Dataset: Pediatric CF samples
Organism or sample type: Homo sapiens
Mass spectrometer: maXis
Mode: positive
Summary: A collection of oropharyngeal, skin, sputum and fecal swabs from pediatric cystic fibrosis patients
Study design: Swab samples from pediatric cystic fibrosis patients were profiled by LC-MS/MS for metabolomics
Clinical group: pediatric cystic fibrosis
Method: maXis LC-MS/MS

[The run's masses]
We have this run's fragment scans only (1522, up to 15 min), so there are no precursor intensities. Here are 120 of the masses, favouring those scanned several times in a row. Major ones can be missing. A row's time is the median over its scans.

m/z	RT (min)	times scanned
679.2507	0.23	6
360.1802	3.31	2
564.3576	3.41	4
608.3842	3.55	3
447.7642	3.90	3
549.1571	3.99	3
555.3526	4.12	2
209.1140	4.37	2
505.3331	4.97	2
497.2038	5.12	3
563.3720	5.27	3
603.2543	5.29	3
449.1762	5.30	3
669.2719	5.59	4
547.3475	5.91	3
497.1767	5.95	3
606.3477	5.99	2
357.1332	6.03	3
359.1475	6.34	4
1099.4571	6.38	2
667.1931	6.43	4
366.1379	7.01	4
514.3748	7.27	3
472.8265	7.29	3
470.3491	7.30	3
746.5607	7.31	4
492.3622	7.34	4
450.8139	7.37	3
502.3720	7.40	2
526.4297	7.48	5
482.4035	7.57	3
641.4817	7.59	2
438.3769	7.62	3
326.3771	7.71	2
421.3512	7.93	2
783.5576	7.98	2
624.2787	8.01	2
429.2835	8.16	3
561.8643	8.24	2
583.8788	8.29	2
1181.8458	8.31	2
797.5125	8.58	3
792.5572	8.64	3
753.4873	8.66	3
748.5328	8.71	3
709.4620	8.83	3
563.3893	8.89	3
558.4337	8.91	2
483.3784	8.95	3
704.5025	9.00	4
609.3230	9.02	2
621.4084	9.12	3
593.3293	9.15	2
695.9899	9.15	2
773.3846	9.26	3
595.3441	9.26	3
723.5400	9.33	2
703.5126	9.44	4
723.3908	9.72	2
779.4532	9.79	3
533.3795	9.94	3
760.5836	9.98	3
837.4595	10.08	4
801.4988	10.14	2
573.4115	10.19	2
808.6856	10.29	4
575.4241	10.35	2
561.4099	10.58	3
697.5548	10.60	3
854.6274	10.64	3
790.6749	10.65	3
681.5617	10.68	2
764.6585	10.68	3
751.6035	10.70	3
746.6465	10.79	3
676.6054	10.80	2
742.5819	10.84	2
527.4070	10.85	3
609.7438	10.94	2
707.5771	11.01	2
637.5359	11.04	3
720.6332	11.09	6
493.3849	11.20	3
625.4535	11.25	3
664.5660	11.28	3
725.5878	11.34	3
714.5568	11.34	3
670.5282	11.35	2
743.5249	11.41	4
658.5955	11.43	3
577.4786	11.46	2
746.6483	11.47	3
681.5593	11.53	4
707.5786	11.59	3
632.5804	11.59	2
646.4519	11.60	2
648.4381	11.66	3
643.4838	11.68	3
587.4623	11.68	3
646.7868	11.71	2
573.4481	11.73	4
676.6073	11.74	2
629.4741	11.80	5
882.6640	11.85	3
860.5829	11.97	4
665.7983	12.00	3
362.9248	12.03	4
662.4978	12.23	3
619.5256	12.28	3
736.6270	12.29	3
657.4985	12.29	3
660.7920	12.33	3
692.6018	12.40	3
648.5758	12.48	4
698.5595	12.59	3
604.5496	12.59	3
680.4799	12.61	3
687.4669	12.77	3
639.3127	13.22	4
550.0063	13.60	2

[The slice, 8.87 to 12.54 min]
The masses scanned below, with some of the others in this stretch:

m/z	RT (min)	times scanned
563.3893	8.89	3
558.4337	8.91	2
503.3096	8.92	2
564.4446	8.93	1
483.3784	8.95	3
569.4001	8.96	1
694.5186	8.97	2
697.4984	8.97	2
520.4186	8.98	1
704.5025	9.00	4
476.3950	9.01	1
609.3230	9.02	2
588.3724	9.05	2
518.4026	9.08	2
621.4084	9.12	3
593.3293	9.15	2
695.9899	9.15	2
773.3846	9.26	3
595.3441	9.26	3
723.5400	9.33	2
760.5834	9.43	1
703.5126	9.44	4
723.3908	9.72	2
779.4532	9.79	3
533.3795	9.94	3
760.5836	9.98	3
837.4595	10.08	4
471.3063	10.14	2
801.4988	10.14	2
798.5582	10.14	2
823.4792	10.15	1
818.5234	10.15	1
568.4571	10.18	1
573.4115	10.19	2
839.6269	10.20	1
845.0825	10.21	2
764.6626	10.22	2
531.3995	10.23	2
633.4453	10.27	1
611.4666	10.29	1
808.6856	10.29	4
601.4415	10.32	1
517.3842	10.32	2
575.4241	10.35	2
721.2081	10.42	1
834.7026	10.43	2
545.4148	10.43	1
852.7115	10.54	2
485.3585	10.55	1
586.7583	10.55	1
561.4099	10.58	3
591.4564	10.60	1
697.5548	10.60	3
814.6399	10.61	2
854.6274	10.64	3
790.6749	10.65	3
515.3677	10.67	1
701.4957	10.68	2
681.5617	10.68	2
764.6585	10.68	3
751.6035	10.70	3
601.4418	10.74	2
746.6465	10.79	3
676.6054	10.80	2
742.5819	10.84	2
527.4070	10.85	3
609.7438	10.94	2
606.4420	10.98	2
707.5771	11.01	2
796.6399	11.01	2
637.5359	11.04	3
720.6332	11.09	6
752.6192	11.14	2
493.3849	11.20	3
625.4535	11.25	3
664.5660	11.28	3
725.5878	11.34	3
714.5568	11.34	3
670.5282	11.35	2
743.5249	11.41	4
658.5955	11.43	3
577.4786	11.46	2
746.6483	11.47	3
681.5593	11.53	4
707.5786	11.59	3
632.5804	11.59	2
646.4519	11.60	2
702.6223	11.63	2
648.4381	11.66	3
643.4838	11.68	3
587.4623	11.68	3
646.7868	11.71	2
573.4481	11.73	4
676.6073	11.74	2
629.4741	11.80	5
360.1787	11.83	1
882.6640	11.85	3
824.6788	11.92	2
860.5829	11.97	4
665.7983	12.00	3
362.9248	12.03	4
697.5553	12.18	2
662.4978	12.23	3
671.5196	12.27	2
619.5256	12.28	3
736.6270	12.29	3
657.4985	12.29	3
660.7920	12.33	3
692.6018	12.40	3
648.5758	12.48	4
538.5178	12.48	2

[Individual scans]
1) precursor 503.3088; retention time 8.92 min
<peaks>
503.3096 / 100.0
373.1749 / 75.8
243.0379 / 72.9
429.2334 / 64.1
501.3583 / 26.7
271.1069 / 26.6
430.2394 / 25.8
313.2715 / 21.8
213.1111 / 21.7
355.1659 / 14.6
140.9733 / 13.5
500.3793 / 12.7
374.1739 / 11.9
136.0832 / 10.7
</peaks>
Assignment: Formula: undetermined. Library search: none.

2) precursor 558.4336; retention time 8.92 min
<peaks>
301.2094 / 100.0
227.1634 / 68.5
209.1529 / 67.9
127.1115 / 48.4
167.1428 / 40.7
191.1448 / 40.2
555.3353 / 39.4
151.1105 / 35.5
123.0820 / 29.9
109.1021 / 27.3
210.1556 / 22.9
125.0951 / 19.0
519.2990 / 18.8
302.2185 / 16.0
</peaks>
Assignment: Best ion formula, uncertain: C31H60NO7+. A better scan would help confirm this.

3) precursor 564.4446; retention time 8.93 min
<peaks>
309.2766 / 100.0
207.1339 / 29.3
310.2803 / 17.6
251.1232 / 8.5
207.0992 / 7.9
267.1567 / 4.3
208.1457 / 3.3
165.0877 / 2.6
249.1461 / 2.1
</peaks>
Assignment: Tentatively CCCCCCCCC=CCCCCCCCC(=O)OCCOCCOCCOCCOCCOCCO or a related isomer (C30H58O8, [M+NH4]+). (p = 0.65)

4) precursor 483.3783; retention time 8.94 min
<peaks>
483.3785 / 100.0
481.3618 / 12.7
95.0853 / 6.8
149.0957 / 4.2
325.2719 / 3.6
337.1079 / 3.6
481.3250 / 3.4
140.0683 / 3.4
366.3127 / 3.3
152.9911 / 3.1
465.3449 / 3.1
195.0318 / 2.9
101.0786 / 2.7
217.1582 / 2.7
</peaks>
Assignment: Best ion formula, uncertain: C30H52NaO3+. A better scan would help confirm this.

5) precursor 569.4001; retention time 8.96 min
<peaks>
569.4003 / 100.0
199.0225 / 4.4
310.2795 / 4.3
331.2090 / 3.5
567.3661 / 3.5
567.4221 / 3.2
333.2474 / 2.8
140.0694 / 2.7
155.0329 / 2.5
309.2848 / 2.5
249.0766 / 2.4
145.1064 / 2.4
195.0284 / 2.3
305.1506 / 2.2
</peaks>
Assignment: Appears at about the same time as scan 3, and the two masses fit one molecule, C30H58O8, as [M+NH4]+ there and [M+Na]+ here. The ion is then C30H58NaO8+.

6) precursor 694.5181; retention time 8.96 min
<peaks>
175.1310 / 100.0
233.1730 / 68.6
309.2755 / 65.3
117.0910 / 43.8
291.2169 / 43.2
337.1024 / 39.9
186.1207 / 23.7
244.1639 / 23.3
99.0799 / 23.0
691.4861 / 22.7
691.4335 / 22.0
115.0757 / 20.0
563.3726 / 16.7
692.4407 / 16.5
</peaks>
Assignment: Small ions: 117.0910 C6H13O2+, 115.0757 C6H11O2+. Formula: undetermined. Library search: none.

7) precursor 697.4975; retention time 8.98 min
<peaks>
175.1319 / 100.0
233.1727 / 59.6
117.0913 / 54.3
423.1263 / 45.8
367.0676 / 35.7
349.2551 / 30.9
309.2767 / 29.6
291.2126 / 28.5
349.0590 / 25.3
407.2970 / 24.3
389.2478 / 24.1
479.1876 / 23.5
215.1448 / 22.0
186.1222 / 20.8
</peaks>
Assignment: Small ions: 117.0913 C6H13O2+. Formula: undetermined. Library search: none.

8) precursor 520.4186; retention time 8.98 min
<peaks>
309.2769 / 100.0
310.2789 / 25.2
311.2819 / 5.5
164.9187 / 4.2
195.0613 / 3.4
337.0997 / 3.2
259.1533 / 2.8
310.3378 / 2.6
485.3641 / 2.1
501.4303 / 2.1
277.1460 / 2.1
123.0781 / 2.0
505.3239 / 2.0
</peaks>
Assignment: Composition C28H58NO7+; not identified further. A better scan would help confirm this. Some main peaks are unassigned, so the spectrum may be mixed.

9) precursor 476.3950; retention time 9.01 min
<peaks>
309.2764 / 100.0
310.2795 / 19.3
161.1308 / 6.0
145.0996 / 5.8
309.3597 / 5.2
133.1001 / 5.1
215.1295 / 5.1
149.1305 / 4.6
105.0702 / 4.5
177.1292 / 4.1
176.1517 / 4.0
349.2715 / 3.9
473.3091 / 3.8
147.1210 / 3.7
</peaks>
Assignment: Best ion formula, uncertain: C26H54NO6+. A better scan would help confirm this. Some main peaks are unassigned, so the spectrum may be mixed.

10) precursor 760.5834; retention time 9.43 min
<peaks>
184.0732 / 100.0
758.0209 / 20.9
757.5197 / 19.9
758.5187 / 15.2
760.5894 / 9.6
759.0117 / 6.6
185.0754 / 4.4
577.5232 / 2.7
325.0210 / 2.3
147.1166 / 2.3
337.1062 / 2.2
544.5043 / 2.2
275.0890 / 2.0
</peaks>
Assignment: Fragments are those of a phosphatidylcholine. Mass fits PC 34:1, C42H82NO8P, as [M+H]+.

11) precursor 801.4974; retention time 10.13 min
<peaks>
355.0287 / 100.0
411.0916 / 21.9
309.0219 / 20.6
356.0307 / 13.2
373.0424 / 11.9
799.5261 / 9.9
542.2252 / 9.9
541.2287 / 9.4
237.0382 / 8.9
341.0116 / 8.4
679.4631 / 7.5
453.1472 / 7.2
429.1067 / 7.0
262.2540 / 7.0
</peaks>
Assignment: Best ion formula, uncertain: C42H73O14+. A better scan would help confirm this. (p = 0.83)

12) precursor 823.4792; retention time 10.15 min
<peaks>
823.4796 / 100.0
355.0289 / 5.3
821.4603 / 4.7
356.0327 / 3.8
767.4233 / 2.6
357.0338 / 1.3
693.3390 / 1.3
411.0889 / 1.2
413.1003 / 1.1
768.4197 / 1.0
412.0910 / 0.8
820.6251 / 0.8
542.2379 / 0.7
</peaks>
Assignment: Best ion formula, uncertain: C42H72NaO14+. A better scan would help confirm this.

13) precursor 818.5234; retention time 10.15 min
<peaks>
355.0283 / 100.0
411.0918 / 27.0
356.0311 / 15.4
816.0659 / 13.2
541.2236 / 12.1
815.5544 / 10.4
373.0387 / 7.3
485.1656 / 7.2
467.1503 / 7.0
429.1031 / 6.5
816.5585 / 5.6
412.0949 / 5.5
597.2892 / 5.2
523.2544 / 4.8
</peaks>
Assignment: Best ion formula, uncertain: C42H76NO14+. This ion alone may not settle the call. (p = 0.85)

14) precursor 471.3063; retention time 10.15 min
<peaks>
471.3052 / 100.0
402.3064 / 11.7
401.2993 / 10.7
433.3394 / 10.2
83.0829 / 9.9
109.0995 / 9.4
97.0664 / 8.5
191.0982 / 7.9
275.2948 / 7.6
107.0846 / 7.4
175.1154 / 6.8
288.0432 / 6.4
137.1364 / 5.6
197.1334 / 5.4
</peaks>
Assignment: Best ion formula, uncertain: C27H44NaO5+. This ion alone may not settle the call.

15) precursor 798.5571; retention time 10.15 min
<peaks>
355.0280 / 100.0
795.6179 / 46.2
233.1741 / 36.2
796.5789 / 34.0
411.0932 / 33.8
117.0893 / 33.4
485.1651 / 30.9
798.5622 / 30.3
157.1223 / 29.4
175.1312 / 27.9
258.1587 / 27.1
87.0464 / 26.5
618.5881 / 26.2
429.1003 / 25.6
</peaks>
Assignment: Small ions: 157.1223 C9H17O2+. Formula: undetermined. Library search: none.

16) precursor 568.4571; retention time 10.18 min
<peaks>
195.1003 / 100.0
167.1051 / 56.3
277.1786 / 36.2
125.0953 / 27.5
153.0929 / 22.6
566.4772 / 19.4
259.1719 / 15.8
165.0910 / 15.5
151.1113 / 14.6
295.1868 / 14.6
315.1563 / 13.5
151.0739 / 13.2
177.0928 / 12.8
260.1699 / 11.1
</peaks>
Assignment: Best ion formula, uncertain: C33H62NO6+. A better scan would help confirm this.

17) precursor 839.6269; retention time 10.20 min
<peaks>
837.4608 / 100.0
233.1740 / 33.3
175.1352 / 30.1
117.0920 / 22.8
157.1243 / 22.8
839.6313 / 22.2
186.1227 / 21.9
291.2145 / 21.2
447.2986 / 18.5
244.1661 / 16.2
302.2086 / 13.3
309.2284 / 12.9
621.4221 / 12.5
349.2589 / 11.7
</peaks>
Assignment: Formula: undetermined. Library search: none.

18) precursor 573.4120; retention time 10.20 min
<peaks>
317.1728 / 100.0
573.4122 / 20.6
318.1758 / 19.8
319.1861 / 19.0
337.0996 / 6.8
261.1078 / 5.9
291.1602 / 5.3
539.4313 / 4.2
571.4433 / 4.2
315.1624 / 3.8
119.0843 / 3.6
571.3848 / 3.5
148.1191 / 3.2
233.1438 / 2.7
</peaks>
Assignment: Assigned ions: 319.1861 C17H28NaO4+, 317.1728 C17H26NaO4+. Likely formula C33H58O6 ([M+Na]+, ion C33H58NaO6+). (p = 0.75)

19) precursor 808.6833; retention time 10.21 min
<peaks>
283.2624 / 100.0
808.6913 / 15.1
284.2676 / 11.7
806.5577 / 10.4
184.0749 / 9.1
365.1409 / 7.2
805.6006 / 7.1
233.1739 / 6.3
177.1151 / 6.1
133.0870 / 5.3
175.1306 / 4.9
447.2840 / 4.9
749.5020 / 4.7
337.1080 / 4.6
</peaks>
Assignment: Tentatively CCCCCCCCCCCCCCCC(=O)OCCOCCOCCOCCOCCOCCOCCOCCOCCCCCCCCCCCCC or a related isomer (C45H90O10, [M+NH4]+). A better scan would help confirm this. (p = 0.70)

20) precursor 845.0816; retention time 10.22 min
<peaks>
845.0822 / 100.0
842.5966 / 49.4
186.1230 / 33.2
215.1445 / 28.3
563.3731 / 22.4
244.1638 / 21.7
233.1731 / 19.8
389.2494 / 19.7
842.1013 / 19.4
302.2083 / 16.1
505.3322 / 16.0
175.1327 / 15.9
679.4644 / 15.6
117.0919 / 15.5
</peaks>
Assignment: Formula: undetermined. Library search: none.

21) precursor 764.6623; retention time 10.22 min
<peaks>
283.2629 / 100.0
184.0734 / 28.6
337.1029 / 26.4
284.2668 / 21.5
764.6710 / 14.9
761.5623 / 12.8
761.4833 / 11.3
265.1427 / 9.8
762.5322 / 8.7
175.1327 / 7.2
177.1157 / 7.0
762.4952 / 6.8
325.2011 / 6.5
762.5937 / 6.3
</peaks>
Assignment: Best ion formula, uncertain: C43H90NO9+. A better scan would help confirm this. (p = 0.71).
Chance of each structure for C43H86O9 [M+NH4]+: CCCCCCCCCCCCCCCC(=O)OCCOCCOCCOCCOCCOCCOCCOCCCCCCCCCCCCC 0.34; none of these 0.66

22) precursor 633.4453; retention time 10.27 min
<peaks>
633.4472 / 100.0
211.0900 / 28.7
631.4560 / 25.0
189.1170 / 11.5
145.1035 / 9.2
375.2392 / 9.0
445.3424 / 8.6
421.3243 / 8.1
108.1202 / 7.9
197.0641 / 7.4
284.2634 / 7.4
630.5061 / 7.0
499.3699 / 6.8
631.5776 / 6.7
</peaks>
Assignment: Best ion formula, uncertain: C39H62NaO5+. This ion alone may not settle the call.

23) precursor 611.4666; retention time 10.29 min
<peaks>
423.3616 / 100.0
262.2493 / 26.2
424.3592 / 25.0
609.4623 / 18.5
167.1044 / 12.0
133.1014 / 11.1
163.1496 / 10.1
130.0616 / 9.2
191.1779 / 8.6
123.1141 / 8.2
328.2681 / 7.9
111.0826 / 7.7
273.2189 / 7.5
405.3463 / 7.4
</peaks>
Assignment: Best ion formula, uncertain: C39H63O5+. A better scan would help confirm this. (p = 0.82)

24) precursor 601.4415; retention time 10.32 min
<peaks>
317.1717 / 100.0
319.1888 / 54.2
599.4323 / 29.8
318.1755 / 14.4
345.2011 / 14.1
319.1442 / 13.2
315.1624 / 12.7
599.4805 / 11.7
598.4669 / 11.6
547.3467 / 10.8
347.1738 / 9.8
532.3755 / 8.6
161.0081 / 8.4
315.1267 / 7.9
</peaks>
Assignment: Best ion formula, uncertain: C37H61O6+. A better scan would help confirm this.

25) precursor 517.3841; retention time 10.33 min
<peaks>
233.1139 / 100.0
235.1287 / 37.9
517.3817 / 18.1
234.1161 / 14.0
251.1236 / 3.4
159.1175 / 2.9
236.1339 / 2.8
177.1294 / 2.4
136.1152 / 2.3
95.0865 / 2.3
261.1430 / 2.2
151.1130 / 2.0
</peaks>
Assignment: Best ion formula, uncertain: C30H54NaO5+. This ion alone may not settle the call. (p = 0.74)

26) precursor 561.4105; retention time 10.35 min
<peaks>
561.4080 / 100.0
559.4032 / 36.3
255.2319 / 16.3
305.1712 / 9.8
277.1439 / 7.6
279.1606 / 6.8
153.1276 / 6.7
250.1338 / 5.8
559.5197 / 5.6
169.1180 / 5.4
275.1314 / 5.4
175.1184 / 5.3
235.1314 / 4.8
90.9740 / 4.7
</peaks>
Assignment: Best ion formula, uncertain: C32H58NaO6+. A better scan would help confirm this.

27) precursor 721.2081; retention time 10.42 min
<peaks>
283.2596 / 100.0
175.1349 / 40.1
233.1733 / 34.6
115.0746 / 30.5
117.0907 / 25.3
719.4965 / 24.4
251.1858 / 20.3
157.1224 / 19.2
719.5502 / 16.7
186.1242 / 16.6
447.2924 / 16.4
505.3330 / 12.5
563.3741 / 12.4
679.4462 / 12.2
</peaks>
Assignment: Small ions: 157.1224 C9H17O2+, 117.0907 C6H13O2+. Formula: undetermined. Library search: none.

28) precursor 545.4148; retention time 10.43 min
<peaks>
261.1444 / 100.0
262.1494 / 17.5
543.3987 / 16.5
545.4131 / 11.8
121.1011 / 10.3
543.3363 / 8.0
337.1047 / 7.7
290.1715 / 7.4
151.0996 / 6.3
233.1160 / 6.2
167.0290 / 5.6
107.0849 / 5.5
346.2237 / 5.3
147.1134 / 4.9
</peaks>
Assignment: Peaks explained: 261.1444 C14H22NaO3+, 233.1160 C14H17O3+, 121.1011 C9H13+. Likely formula C32H58O5 ([M+Na]+, ion C32H58NaO5+). (p = 0.81).
Chance of each structure for C32H58O5 [M+Na]+: CCCCCCCCCCCCCCCCCC(=O)OC1CCC(C)C23OC(C)C(CC(O)C12C)C3O (in silico) 0.04; CCCCCCCCCCCCCCCCCC(=O)OC1CCC(O)C2CC(=O)OC(C)CCCCC12 (in silico) 0.03; CCCCCCCCCCCCCCCCCOC1OC2OC3(C)CCC4C(C)CCC(C1C)C24OO3 (in silico) 0.03; none of these 0.90

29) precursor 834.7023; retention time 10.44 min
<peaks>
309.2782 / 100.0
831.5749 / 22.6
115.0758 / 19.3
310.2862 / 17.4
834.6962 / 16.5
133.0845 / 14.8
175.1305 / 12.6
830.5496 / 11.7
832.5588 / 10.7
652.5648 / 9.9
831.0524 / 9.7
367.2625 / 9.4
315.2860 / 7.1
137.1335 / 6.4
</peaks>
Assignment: Small ions: 115.0758 C6H11O2+. Formula: undetermined. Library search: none.

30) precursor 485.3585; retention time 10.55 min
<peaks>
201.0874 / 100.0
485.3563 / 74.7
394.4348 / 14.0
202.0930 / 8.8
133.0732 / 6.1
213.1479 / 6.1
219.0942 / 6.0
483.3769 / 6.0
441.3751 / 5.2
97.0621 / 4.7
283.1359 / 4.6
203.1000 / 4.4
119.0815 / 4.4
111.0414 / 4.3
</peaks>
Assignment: Likely formula C29H50O4 ([M+Na]+, ion C29H50NaO4+). This ion alone may not settle the call. (p = 0.91)

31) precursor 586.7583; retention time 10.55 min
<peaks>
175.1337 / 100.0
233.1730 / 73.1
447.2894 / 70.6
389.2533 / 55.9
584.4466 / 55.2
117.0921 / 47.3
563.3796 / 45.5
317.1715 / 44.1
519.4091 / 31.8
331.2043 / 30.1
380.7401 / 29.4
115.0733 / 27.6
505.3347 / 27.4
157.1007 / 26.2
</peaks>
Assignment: Small ions: 157.1007 C12H13+. Formula: undetermined. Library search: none.

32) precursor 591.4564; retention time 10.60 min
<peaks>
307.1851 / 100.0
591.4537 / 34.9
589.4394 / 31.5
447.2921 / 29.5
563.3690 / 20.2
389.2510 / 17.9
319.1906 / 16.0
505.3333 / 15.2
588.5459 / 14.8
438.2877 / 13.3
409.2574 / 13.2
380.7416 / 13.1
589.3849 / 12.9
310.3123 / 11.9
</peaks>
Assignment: Candidate ion formulas, none certain: C31H63N2O8+, score 0.10. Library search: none.

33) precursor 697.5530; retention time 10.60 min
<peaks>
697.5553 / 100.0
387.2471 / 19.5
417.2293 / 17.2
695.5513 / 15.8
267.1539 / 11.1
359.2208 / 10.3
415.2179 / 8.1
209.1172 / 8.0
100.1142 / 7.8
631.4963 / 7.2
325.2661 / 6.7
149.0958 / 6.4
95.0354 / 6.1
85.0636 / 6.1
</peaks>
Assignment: Small ions: 149.0958 C10H13O+. Formula: undetermined. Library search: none.

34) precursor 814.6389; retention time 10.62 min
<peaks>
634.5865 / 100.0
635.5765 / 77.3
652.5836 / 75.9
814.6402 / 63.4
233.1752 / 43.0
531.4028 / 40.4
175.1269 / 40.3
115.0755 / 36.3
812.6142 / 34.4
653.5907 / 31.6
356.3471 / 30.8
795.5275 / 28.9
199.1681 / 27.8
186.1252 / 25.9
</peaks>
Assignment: Probably HexCer 40:2;O4, C46H87NO10, as [M+H]+. A better scan would help confirm this. (p = 0.71)

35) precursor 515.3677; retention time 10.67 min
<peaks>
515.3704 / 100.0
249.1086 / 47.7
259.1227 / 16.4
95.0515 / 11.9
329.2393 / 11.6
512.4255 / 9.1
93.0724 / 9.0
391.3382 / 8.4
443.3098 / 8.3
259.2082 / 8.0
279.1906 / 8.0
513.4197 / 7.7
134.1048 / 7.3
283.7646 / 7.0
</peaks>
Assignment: Best ion formula, uncertain: C30H52NaO5+. A better scan would help confirm this.

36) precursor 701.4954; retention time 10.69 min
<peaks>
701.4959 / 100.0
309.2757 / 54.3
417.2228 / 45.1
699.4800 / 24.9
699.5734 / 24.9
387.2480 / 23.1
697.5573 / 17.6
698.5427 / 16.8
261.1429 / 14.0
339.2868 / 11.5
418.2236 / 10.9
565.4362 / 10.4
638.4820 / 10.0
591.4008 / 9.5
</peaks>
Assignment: Best ion formula, uncertain: C42H69O8+. A better scan would help confirm this. Some main peaks are unassigned, so the spectrum may be mixed.

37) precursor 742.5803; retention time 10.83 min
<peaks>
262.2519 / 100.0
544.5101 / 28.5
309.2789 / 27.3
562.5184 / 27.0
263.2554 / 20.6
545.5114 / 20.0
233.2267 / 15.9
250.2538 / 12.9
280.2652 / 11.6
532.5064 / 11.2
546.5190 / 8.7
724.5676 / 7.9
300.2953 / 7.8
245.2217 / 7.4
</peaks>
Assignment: Assigned product ions: 544.5101 C36H66NO2+, 262.2519 C18H32N+. Likely formula C42H79NO9 ([M+H]+, ion C42H80NO9+). (p = 0.95) Likely class: Sphingolipids.

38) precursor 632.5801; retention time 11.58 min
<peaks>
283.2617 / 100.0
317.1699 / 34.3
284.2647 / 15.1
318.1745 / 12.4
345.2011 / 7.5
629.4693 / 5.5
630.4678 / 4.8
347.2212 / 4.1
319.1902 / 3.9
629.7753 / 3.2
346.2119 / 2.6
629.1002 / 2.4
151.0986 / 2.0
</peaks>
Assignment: Likely formula C37H74O6 ([M+NH4]+, ion C37H78NO6+). (p = 0.97). Likely class: Fatty Acyls.
Chance of each structure for C37H74O6 [M+NH4]+: CCCCCCCCCCCCCCCC(=O)OCCOCCOCCOCCOCCCCCCCCCCCCC 0.50; none of these 0.50

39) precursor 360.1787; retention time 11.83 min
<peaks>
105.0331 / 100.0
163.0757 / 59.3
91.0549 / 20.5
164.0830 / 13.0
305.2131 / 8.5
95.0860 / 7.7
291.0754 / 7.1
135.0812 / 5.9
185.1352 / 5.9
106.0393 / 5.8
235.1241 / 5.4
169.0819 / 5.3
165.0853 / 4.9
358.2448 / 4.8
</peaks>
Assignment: Composition C20H26NO5+; not identified further. This ion alone may not settle the call. (p = 0.90)

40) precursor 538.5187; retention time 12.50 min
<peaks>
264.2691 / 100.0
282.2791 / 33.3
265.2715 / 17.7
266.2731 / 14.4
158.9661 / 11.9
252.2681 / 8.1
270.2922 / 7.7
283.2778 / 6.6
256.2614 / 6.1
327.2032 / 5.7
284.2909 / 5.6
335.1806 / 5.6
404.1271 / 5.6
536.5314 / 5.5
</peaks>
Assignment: Fragment formulas: 282.2791 C18H36NO+, 264.2691 C18H34N+, 256.2614 C16H34NO+, 252.2681 C17H34N+. The fragments point to ceramide: Cer 18:1;O2/16:0, C34H67NO3, [M+H]+. Double-bond positions are not determined.

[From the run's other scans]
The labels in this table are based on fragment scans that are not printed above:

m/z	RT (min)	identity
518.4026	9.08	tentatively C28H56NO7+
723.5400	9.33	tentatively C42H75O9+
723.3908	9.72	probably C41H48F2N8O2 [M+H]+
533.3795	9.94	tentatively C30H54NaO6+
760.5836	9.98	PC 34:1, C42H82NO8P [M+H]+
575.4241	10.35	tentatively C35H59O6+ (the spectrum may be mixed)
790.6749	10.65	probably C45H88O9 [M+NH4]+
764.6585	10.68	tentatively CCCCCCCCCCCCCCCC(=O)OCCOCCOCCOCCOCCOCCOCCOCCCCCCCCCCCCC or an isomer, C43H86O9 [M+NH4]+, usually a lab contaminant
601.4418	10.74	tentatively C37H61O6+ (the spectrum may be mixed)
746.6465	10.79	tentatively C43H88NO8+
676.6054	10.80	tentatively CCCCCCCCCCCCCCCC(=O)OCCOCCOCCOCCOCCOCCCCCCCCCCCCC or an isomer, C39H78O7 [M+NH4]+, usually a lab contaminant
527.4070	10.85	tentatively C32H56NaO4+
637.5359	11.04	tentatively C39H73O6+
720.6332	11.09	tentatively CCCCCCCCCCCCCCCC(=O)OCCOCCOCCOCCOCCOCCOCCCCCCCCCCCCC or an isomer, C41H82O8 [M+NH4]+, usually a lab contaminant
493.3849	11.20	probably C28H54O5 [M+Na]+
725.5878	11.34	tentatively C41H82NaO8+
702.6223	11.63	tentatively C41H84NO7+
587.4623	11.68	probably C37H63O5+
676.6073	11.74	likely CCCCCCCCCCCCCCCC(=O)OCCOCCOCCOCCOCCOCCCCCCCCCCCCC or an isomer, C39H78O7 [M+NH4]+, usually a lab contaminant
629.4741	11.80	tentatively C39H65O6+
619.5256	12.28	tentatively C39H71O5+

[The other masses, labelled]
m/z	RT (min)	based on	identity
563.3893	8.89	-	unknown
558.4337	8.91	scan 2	tentatively C31H60NO7+
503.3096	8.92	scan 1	unknown
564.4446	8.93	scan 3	tentatively CCCCCCCCC=CCCCCCCCC(=O)OCCOCCOCCOCCOCCOCCO or an isomer, C30H58O8 [M+NH4]+, usually a lab contaminant
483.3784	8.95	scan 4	tentatively C30H52NaO3+
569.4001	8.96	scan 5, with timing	probably [M+Na]+ of the molecule that gives 564.4446 (tentatively CCCCCCCCC=CCCCCCCCC(=O)OCCOCCOCCOCCOCCOCCO or an isomer), usually a lab contaminant
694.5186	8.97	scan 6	unknown
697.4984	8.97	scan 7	unknown
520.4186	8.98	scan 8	probably C28H58NO7+ (the spectrum may be mixed)
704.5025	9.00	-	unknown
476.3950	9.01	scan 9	tentatively C26H54NO6+ (the spectrum may be mixed)
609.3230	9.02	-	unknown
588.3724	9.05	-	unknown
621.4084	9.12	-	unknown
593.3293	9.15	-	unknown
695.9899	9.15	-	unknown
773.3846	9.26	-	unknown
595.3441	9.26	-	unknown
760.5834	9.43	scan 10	PC 34:1, C42H82NO8P [M+H]+
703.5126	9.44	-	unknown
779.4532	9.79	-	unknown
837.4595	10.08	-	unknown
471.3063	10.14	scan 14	tentatively C27H44NaO5+
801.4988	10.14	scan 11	tentatively C42H73O14+
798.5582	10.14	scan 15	unknown
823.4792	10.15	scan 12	tentatively C42H72NaO14+
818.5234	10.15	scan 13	tentatively C42H76NO14+
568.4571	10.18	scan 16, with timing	probably [M+NH4]+ of the molecule that gives 573.4115 (C33H58O6)
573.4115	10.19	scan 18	probably C33H58O6 [M+Na]+
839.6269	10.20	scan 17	unknown
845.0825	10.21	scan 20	unknown
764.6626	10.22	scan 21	tentatively C43H90NO9+
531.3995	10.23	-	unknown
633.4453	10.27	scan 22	tentatively C39H62NaO5+
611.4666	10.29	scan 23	tentatively C39H63O5+
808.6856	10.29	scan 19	tentatively CCCCCCCCCCCCCCCC(=O)OCCOCCOCCOCCOCCOCCOCCOCCOCCCCCCCCCCCCC or an isomer, C45H90O10 [M+NH4]+, usually a lab contaminant
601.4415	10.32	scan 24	tentatively C37H61O6+
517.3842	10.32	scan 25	tentatively C30H54NaO5+
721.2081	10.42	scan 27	unknown
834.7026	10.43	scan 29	unknown
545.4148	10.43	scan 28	probably C32H58O5 [M+Na]+
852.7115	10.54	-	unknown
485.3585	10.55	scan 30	probably C29H50O4 [M+Na]+
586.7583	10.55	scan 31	unknown
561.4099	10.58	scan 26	tentatively C32H58NaO6+
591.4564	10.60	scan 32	unknown
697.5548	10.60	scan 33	unknown
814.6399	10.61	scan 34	likely HexCer 40:2;O4, C46H87NO10 [M+H]+
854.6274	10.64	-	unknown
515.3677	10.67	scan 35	tentatively C30H52NaO5+
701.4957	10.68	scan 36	tentatively C42H69O8+ (the spectrum may be mixed)
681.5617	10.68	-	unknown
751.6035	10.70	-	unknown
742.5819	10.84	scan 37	probably C42H79NO9 [M+H]+
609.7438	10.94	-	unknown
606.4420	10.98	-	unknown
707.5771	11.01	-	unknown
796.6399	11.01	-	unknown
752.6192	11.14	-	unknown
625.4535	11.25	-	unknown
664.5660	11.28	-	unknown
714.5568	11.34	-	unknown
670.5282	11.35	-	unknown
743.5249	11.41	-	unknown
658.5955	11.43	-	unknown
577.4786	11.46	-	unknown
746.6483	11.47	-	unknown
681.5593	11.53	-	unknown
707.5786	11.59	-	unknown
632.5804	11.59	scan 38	probably C37H74O6 [M+NH4]+
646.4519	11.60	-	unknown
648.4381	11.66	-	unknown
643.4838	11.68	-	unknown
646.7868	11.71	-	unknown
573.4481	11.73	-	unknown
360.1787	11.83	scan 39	probably C20H26NO5+
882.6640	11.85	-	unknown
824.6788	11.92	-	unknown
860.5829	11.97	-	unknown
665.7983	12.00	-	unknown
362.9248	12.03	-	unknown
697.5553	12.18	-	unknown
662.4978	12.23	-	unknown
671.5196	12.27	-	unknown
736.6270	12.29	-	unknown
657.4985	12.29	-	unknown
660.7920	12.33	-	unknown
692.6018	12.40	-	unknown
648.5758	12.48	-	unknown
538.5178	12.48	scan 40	Cer 18:1;O2/16:0, C34H67NO3 [M+H]+

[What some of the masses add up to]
- At 8.93 min, 2 masses probably come from one molecule, tentatively CCCCCCCCC=CCCCCCCCC(=O)OCCOCCOCCOCCOCCOCCO or an isomer (C30H58O8), usually a lab contaminant: 564.4446 [M+NH4]+ and 569.4001 [M+Na]+.
- At 10.19 min, 2 masses probably come from one molecule, C33H58O6: 573.4115 [M+Na]+ and 568.4571 [M+NH4]+.